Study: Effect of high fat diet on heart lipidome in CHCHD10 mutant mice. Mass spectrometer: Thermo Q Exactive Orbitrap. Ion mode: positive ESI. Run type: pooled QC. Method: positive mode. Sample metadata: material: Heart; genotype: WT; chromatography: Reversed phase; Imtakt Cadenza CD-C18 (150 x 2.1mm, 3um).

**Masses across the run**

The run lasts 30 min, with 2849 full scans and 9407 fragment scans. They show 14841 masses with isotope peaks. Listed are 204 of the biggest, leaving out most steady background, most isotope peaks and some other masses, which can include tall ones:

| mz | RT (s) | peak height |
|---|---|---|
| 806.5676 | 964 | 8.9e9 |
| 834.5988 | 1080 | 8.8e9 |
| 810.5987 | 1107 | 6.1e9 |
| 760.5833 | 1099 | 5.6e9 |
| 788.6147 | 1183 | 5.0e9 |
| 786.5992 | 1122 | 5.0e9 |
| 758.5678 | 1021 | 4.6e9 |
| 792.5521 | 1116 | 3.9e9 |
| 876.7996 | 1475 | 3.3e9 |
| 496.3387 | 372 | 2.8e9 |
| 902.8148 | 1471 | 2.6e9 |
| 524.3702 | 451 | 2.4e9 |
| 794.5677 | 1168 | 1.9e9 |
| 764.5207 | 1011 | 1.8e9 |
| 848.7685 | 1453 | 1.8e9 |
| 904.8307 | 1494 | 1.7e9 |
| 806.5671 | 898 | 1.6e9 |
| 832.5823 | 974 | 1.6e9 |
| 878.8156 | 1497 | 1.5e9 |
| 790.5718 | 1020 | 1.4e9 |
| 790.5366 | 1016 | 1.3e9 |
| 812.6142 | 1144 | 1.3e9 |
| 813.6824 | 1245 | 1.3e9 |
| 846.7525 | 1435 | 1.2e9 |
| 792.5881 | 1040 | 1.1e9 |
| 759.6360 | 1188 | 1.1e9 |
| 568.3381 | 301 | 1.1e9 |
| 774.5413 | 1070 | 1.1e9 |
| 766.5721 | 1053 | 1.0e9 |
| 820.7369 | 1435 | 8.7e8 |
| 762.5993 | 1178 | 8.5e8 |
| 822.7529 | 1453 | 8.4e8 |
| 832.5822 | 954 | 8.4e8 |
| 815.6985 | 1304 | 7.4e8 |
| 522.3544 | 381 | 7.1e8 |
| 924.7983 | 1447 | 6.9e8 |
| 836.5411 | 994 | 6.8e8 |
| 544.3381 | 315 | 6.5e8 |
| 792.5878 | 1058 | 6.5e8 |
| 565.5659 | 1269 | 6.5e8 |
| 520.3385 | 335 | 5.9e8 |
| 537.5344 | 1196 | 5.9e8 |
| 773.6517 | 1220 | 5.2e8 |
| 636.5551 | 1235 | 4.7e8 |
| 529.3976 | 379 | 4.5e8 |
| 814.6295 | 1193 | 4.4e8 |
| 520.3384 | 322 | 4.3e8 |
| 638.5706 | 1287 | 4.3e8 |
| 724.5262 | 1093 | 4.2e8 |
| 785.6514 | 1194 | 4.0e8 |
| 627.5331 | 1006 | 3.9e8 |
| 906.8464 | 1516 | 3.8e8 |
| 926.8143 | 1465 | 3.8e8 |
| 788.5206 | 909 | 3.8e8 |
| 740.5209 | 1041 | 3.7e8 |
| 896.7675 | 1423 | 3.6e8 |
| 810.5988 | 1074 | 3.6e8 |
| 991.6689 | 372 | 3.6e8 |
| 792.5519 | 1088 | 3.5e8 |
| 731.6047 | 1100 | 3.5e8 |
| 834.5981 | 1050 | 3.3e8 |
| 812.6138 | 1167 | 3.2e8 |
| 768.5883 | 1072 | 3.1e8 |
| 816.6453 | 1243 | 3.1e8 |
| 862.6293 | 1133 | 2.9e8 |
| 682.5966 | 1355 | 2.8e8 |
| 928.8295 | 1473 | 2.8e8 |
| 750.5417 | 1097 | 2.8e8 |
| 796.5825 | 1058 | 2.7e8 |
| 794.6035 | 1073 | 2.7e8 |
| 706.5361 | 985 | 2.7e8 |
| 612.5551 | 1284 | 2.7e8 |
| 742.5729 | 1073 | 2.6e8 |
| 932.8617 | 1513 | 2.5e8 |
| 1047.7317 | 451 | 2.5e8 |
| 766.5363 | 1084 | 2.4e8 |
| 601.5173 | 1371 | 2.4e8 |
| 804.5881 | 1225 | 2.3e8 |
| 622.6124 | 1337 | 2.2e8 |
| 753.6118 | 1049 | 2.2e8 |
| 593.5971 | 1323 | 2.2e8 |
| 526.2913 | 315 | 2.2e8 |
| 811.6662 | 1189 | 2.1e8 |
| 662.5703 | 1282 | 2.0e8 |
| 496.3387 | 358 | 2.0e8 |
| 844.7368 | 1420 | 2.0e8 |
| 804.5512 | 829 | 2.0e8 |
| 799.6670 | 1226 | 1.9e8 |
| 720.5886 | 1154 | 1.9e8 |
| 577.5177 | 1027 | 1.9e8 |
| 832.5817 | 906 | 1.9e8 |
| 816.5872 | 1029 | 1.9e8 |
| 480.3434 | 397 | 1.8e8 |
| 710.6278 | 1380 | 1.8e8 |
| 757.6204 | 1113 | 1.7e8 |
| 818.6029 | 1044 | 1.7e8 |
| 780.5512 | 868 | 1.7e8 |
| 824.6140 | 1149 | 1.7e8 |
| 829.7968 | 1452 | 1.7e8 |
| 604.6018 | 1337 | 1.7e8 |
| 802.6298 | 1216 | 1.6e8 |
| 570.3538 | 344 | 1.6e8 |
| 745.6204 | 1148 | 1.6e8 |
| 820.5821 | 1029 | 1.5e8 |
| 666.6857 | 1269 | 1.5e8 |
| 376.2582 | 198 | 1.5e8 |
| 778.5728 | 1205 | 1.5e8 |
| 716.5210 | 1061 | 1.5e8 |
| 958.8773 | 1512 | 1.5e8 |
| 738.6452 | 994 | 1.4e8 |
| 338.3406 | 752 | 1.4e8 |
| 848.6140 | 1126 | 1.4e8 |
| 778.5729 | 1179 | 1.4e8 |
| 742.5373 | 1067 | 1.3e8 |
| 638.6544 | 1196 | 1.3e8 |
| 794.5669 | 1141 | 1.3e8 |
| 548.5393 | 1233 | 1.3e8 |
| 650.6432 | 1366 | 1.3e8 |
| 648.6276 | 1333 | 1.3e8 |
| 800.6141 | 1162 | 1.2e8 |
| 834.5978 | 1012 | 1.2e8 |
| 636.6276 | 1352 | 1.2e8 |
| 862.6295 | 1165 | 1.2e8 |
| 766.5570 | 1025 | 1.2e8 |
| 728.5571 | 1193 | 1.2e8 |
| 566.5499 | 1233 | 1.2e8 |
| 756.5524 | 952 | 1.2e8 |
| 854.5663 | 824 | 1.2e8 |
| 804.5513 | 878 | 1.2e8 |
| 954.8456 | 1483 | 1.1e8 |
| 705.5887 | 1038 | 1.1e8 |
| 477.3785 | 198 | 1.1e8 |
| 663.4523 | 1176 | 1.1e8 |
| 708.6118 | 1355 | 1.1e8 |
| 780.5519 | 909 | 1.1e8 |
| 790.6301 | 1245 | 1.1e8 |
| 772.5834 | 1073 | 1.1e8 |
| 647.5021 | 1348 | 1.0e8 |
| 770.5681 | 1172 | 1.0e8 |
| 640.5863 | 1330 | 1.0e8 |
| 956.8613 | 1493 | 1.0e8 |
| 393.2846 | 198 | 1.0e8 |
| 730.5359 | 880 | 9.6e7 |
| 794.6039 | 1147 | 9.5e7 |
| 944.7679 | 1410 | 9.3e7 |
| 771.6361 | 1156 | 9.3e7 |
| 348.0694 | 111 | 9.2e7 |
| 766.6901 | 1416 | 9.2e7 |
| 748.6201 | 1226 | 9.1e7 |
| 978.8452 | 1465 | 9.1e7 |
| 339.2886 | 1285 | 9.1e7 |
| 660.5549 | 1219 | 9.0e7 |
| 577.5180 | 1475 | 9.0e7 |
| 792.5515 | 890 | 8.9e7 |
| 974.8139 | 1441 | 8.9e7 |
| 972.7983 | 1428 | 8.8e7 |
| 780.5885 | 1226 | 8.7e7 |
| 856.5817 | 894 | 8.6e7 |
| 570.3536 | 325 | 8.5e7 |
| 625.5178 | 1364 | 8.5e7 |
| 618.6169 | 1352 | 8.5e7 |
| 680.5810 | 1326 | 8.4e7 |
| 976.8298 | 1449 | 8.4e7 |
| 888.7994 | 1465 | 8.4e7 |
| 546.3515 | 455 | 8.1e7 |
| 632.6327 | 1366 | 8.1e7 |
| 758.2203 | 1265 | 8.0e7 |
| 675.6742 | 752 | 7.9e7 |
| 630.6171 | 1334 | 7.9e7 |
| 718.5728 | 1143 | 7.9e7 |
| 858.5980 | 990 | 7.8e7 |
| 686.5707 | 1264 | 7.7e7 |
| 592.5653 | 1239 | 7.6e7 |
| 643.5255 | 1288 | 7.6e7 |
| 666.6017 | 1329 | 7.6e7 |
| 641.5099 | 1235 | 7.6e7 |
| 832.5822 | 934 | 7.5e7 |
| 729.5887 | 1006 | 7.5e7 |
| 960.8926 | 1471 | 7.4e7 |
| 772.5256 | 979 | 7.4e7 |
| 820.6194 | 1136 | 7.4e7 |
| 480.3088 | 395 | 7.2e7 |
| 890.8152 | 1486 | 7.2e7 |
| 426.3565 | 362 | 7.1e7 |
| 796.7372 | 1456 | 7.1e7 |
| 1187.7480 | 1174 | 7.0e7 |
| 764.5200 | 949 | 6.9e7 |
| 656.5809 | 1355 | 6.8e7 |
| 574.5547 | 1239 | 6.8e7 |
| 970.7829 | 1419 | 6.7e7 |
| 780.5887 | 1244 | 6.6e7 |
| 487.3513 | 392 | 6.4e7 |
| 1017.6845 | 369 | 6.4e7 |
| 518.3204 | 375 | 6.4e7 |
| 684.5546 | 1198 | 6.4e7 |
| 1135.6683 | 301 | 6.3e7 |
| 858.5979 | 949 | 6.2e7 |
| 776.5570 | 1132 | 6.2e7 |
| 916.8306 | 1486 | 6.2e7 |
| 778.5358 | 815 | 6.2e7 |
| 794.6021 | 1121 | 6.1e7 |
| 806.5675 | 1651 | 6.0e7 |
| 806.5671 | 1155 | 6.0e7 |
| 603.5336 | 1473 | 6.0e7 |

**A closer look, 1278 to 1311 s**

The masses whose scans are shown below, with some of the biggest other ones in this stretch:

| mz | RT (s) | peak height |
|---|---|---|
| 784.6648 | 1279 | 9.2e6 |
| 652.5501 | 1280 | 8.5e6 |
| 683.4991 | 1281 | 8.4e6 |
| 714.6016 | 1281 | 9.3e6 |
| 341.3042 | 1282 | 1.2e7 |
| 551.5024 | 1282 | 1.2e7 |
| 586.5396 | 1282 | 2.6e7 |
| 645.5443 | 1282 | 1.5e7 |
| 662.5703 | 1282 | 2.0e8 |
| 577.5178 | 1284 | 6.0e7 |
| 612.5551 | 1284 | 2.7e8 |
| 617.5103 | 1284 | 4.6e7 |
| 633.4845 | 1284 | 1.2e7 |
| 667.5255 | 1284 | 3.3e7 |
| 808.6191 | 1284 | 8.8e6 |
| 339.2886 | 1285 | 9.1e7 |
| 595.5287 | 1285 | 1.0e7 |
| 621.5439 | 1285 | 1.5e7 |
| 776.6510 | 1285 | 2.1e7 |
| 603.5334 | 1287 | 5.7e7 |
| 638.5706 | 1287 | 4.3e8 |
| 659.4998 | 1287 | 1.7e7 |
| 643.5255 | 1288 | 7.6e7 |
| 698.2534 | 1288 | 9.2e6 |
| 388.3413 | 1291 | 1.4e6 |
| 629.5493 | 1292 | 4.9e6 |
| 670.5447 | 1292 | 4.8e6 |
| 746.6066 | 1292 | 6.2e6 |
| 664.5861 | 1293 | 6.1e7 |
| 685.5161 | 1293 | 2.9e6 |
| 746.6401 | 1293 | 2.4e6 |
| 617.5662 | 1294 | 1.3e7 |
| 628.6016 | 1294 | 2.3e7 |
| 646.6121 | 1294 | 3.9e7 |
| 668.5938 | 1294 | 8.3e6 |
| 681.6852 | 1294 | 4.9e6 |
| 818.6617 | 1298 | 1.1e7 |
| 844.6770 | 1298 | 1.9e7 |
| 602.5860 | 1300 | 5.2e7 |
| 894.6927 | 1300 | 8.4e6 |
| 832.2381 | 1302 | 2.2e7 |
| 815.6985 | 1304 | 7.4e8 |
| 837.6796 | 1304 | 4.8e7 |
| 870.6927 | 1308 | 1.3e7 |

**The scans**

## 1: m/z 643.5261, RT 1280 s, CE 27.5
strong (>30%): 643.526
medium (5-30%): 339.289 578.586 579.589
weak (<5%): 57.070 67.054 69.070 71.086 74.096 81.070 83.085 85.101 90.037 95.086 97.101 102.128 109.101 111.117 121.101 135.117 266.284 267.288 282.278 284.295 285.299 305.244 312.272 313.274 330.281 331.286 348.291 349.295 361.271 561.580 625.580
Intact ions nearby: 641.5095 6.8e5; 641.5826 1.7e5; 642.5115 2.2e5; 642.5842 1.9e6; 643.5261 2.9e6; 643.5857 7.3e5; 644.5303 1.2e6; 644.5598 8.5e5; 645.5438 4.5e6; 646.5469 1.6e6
The ion is C39H72NaO5+. This ion alone may not settle the call.

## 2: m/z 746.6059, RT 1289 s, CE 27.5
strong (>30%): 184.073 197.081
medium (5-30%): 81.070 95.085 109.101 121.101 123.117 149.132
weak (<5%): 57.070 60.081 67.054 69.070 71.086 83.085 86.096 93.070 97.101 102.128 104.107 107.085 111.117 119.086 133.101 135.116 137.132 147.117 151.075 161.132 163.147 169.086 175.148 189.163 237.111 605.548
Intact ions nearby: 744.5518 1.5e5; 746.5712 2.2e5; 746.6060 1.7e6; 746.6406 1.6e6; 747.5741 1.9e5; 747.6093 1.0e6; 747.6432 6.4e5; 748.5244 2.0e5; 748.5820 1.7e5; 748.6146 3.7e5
Candidate ion formulas, none certain: C49H80NO4+ 0.58; C42H85NO7P+ 0.40. The first would be C49H76O4 as [M+NH4]+. Assuming C49H80NO4+: fragments: 605.548 C39H73O4+, 197.081 C10H13O4+, 149.132 C11H17+, 135.116 C10H15+, 123.117 C9H15+, 121.101 C9H13+, 109.101 C8H13+, 107.085 C8H11+, 95.085 C7H11+, 81.070 C6H9+, 69.070 C5H9+. The spectrum may be mixed.

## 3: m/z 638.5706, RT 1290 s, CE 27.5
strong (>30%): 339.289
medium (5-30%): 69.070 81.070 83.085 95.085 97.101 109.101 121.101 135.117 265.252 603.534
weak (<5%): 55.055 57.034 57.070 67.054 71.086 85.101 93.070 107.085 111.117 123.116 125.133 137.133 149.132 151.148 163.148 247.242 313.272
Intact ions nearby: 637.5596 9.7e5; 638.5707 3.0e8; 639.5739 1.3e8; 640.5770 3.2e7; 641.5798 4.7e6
Comes out with scan 1, and the two masses fit one molecule, C39H72O5, as [M+Na]+ there and [M+NH4]+ here. Level 3: DG 18:1_18:1 | C39H72O5 | [M+NH4]+. Chain lengths come from the fragments; sn-positions and double-bond positions are open.
Assigned peaks: 603.534 C39H71O4+ loss of H2O + NH3 | 339.289 C21H39O3+ | 265.252 C18H33O+ | 135.117 C10H15+ | 121.101 C9H13+ | 109.101 C8H13+ | 97.101 C7H13+ | 95.085 C7H11+ | 83.085 C6H11+ | 81.070 C6H9+ | 69.070 C5H9+

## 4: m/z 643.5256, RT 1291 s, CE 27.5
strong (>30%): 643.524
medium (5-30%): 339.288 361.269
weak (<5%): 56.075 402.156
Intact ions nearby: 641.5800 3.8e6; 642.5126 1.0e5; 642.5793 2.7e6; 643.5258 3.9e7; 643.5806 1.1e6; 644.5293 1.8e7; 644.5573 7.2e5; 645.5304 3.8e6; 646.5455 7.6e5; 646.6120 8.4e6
Appears at about the same time as scan 3, and together they fit one molecule, C39H72O5, as [M+NH4]+ there and [M+Na]+ here. The ion is then C39H72NaO5+.
Assigned peaks: 643.524 C39H72NaO5+ (precursor) | 361.269 C21H38NaO3+

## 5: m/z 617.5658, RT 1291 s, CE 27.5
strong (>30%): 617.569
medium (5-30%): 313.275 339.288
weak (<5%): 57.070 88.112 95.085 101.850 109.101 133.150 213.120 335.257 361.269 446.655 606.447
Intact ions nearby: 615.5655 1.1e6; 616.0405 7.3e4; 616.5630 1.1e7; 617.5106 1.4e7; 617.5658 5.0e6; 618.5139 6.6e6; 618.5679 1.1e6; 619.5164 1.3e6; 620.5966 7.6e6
Small ions: 109.101 C8H13+, 95.085 C7H11+, 88.112 C5H14N+, 57.070 C4H9+. The spectrum may be mixed.

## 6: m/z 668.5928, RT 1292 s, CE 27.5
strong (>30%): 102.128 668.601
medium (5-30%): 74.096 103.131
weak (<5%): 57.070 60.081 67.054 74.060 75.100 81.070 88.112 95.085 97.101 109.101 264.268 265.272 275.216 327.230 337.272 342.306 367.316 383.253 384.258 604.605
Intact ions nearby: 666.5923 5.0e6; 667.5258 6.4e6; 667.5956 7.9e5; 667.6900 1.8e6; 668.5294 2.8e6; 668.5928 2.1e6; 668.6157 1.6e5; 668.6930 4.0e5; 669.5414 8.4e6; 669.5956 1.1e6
Small ions: 102.128 C6H16N+, 74.096 C4H12N+. The spectrum may be mixed.

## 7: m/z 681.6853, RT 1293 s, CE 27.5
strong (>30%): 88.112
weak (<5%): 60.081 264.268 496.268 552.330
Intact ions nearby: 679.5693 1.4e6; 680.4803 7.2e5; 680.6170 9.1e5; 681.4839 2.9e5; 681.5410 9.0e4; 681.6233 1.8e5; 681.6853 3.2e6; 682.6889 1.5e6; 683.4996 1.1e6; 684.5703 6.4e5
Small ions: 88.112 C5H14N+. Candidate ion formulas, none certain: C43H89N2O3+ 0.90. The first would be C43H88N2O3 as [M+H]+.

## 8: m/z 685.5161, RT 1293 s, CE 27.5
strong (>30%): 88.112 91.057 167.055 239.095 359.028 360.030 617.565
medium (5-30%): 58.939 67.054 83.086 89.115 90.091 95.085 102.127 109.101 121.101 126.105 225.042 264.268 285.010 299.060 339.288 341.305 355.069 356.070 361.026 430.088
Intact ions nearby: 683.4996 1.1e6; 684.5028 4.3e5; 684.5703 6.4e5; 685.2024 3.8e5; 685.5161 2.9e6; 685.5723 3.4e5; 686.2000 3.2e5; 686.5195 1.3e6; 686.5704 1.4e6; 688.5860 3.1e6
The ion is C41H74KO5+. This ion alone may not settle the call. Some main peaks are unassigned, so the spectrum may be mixed.

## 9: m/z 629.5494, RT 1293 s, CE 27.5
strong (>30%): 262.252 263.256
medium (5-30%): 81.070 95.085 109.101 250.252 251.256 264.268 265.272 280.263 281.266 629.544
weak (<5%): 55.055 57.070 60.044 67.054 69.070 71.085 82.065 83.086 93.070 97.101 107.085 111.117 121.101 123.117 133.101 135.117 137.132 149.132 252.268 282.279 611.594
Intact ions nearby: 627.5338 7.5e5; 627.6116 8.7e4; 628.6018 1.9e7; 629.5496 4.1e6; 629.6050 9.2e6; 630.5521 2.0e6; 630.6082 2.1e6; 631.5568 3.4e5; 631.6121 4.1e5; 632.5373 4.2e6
The ion is C41H73O4+. A better scan would help confirm this. Some main peaks are unassigned, so the spectrum may be mixed. The spectrum may be mixed.

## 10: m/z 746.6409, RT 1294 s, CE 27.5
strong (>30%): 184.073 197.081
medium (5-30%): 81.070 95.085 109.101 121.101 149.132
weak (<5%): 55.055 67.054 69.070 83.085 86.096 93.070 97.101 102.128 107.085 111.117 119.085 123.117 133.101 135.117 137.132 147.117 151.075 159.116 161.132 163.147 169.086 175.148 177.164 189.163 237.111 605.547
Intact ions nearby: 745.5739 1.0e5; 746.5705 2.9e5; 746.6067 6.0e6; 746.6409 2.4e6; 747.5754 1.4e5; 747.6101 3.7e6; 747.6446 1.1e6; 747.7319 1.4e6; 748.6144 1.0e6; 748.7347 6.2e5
Candidate ion formulas, none certain: C43H89NO6P+ 0.74. Assuming C43H89NO6P+: fragment formulas: 149.132 C11H17+, 135.117 C10H15+, 123.117 C9H15+, 121.101 C9H13+, 109.101 C8H13+, 107.085 C8H11+, 95.085 C7H11+, 81.070 C6H9+. The spectrum may be mixed.

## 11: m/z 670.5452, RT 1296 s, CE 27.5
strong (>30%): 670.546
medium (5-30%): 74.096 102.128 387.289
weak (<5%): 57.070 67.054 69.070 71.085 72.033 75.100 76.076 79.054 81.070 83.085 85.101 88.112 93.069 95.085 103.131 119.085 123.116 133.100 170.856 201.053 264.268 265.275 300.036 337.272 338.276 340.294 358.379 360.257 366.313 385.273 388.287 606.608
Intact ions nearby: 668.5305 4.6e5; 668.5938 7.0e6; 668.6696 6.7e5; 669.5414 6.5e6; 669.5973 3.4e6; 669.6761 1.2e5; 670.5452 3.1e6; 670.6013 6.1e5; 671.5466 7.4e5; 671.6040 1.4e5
Tentative composition C35H76NO10+. This spectrum alone may not be enough to confirm it. Estimated probability 0.76.
Assigned peaks: 670.546 C35H76NO10+ (precursor) | 264.268 C18H34N+ | 123.116 C9H15+ | 119.085 C9H11+ | 95.085 C7H11+ | 93.069 C7H9+ | 85.101 C6H13+ | 83.085 C6H11+ | 81.070 C6H9+ | 79.054 C6H7+ | 71.085 C5H11+ | 69.070 C5H9+ | 67.054 C5H7+ | 57.070 C4H9+

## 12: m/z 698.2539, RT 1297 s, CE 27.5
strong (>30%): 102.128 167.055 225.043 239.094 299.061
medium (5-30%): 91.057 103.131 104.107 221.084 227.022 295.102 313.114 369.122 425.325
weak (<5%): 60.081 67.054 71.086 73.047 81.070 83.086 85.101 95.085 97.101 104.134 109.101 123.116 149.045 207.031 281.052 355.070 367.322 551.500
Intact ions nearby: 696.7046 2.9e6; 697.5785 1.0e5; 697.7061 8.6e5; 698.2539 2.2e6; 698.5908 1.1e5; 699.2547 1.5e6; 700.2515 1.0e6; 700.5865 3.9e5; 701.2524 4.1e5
Likely siloxane background ion. Estimated probability 0.95.

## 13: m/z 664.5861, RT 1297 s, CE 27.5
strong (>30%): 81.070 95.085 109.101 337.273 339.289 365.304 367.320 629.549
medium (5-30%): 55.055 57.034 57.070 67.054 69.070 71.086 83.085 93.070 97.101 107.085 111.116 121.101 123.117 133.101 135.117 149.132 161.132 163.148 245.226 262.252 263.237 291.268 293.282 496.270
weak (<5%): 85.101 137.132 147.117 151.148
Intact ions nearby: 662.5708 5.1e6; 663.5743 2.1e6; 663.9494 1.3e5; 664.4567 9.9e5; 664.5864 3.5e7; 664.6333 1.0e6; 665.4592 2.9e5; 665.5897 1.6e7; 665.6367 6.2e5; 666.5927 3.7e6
Level 3: DG 38:3 | C41H74O5 | [M+NH4]+. Only the total of carbons and double bonds is known.
Assigned peaks: 629.549 C41H73O4+ loss of H2O + NH3 | 367.320 C23H43O3+ | 365.304 C23H41O3+ | 339.289 C21H39O3+ | 337.273 C21H37O3+ | 291.268 C20H35O+ | 263.237 C18H31O+ | 262.252 C18H32N+ | 245.226 C18H29+ | 163.148 C12H19+ | 161.132 C12H17+ | 151.148 C11H19+ | 149.132 C11H17+ | 147.117 C11H15+ | 137.132 C10H17+ | 135.117 C10H15+ | 133.101 C10H13+ | 123.117 C9H15+ | 121.101 C9H13+ | 111.116 C8H15+ | 109.101 C8H13+ | 107.085 C8H11+ | 97.101 C7H13+ | 95.085 C7H11+ | 93.070 C7H9+ | 85.101 C6H13+ | 83.085 C6H11+ | 81.070 C6H9+ | 71.086 C5H11+ | 69.070 C5H9+ | 67.054 C5H7+ | 57.070 C4H9+ | 57.034 C3H5O+ | 55.055 C4H7+

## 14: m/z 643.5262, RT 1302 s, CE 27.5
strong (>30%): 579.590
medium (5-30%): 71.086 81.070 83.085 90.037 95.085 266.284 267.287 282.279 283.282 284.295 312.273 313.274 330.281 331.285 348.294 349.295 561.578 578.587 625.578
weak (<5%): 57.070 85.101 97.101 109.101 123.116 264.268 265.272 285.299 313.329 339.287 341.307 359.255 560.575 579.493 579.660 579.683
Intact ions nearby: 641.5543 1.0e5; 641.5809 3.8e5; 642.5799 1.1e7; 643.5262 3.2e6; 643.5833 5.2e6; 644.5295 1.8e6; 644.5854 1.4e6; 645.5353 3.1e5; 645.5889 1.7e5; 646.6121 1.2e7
This mass peaks at the same time as that of scan 3, and the two masses fit one molecule, C39H72O5, as [M+NH4]+ there and [M+Na]+ here. So this ion is probably C39H72NaO5+.

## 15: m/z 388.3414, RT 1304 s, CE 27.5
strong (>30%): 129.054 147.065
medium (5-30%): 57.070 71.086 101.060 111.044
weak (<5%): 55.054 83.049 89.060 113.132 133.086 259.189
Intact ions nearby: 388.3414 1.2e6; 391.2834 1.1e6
The ion is C22H46NO4+. Estimated probability 1.00.
Assigned peaks: 147.065 C6H11O4+ | 129.054 C6H9O3+ | 111.044 C6H7O2+ | 101.060 C5H9O2+ | 71.086 C5H11+ | 57.070 C4H9+

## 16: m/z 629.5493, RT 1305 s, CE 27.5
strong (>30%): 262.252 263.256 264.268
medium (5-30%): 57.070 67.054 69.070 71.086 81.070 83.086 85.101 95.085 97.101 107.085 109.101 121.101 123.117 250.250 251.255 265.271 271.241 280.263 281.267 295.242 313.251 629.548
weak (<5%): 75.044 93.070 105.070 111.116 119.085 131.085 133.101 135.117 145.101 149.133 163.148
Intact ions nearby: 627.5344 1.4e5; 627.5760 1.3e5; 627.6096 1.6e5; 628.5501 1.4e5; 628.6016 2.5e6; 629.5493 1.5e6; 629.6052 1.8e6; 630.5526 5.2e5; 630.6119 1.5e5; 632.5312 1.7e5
Small ions: 123.117 C9H15+, 121.101 C9H13+, 109.101 C8H13+, 107.085 C8H11+, 97.101 C7H13+, 95.085 C7H11+, 85.101 C6H13+, 83.086 C6H11+, 81.070 C6H9+, 71.086 C5H11+, 69.070 C5H9+, 67.054 C5H7+, 57.070 C4H9+. The spectrum may be mixed.

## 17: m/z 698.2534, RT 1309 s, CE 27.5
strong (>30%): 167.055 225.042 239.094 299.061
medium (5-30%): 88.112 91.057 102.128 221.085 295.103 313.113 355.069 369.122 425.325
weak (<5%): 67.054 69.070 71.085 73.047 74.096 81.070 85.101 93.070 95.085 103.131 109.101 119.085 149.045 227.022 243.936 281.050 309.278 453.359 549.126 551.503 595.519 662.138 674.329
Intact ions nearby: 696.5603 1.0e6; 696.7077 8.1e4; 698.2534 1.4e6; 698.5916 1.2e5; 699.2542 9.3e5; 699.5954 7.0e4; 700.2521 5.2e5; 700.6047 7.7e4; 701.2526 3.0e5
Likely siloxane background ion. Estimated probability 0.95.

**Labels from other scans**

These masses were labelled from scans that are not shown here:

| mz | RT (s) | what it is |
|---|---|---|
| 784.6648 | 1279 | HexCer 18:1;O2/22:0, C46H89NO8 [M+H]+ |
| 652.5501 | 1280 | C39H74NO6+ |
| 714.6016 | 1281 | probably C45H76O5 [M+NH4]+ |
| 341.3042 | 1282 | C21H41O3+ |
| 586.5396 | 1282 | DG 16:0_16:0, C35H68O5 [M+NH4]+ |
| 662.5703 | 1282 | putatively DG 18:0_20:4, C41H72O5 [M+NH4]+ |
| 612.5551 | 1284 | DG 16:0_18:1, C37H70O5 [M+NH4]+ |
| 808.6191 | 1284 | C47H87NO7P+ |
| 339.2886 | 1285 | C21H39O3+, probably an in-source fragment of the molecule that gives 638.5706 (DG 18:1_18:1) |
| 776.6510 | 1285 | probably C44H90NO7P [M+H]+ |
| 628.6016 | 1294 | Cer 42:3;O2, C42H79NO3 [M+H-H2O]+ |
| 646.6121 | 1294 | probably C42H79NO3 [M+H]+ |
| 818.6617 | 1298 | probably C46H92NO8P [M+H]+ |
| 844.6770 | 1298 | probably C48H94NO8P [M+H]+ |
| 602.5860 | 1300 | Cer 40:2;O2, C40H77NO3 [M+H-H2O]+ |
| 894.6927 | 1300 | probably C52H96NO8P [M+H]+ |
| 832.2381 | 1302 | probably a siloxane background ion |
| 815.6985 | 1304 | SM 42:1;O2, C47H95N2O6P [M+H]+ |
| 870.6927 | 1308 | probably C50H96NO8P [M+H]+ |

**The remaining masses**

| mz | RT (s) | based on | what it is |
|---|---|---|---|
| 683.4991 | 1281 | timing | probably [M+K]+ of the molecule that gives 662.5703 (putatively DG 18:0_20:4) |
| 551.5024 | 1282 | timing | probably [M+H-H2O]+ of the molecule that gives 586.5396 (DG 16:0_16:0) |
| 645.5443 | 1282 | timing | probably [M+H]+ of the molecule that gives 662.5703 (putatively DG 18:0_20:4) |
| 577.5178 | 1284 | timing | probably [M+H-H2O]+ of the molecule that gives 612.5551 (DG 16:0_18:1) |
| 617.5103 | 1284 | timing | probably [M+Na]+ of the molecule that gives 612.5551 (DG 16:0_18:1) |
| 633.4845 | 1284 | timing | probably [M+K]+ of the molecule that gives 612.5551 (DG 16:0_18:1) |
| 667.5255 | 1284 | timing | probably [M+Na]+ of the molecule that gives 662.5703 (putatively DG 18:0_20:4) |
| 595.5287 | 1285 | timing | probably [M+H]+ of the molecule that gives 612.5551 (DG 16:0_18:1) |
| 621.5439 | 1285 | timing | probably [M+H]+ of the molecule that gives 638.5706 (DG 18:1_18:1) |
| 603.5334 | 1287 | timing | probably [M+H-H2O]+ of the molecule that gives 638.5706 (DG 18:1_18:1) |
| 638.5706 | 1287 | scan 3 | DG 18:1_18:1, C39H72O5 [M+NH4]+ |
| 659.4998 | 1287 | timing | probably [M+K]+ of the molecule that gives 638.5706 (DG 18:1_18:1) |
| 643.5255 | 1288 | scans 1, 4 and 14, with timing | probably [M+Na]+ of the molecule that gives 638.5706 (DG 18:1_18:1) |
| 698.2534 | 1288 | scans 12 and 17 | probably a siloxane background ion |
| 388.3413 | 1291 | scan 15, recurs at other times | C22H46NO4+ (perhaps background, or a peak's tail) |
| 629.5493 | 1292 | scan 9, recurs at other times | probably C41H73O4+ (the spectrum may be mixed) (perhaps background, or a peak's tail) |
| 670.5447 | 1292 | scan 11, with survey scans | probably an isotope peak of 669.5413, and not the ion that its scan alone suggests |
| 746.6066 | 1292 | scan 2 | unlabelled |
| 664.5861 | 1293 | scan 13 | DG 38:3, C41H74O5 [M+NH4]+ |
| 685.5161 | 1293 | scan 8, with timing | probably [M+K]+ of the molecule that gives 664.5861 (DG 38:3) |
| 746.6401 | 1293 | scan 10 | unlabelled |
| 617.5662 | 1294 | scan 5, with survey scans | probably an isotope peak of 616.5629 |
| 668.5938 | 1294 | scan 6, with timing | probably [M+Na]+ of the molecule that gives 646.6121 (C42H79NO3) |
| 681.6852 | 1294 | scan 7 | unlabelled |
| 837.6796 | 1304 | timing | probably [M+Na]+ of the molecule that gives 815.6985 (SM 42:1;O2) |

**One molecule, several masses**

- At 1282 s, 4 masses probably come from one molecule, putatively DG 18:0_20:4 (C41H72O5): 662.5703 [M+NH4]+, 645.5443 [M+H]+, 667.5255 [M+Na]+ and 683.4991 [M+K]+.
- At 1282 s, 2 masses probably come from one molecule, DG 16:0_16:0 (C35H68O5): 586.5396 [M+NH4]+ and 551.5024 [M+H-H2O]+.
- At 1284 s, 5 masses probably come from one molecule, DG 16:0_18:1 (C37H70O5): 612.5551 [M+NH4]+, 595.5287 [M+H]+, 617.5103 [M+Na]+, 633.4845 [M+K]+ and 577.5178 [M+H-H2O]+.
- At 1287 s, 6 masses probably come from one molecule, DG 18:1_18:1 (C39H72O5): 638.5706 [M+NH4]+, 621.5439 [M+H]+, 643.5255 [M+Na]+, 659.4998 [M+K]+, 603.5334 [M+H-H2O]+ and 339.2886 fragment.
- At 1293 s, 2 masses probably come from one molecule, DG 38:3 (C41H74O5): 664.5861 [M+NH4]+ and 685.5161 [M+K]+.
- At 1294 s, 2 masses probably come from one molecule, C42H79NO3: 646.6121 [M+H]+ and 668.5938 [M+Na]+.
- At 1304 s, 2 masses probably come from one molecule, SM 42:1;O2 (C47H95N2O6P): 815.6985 [M+H]+ and 837.6796 [M+Na]+.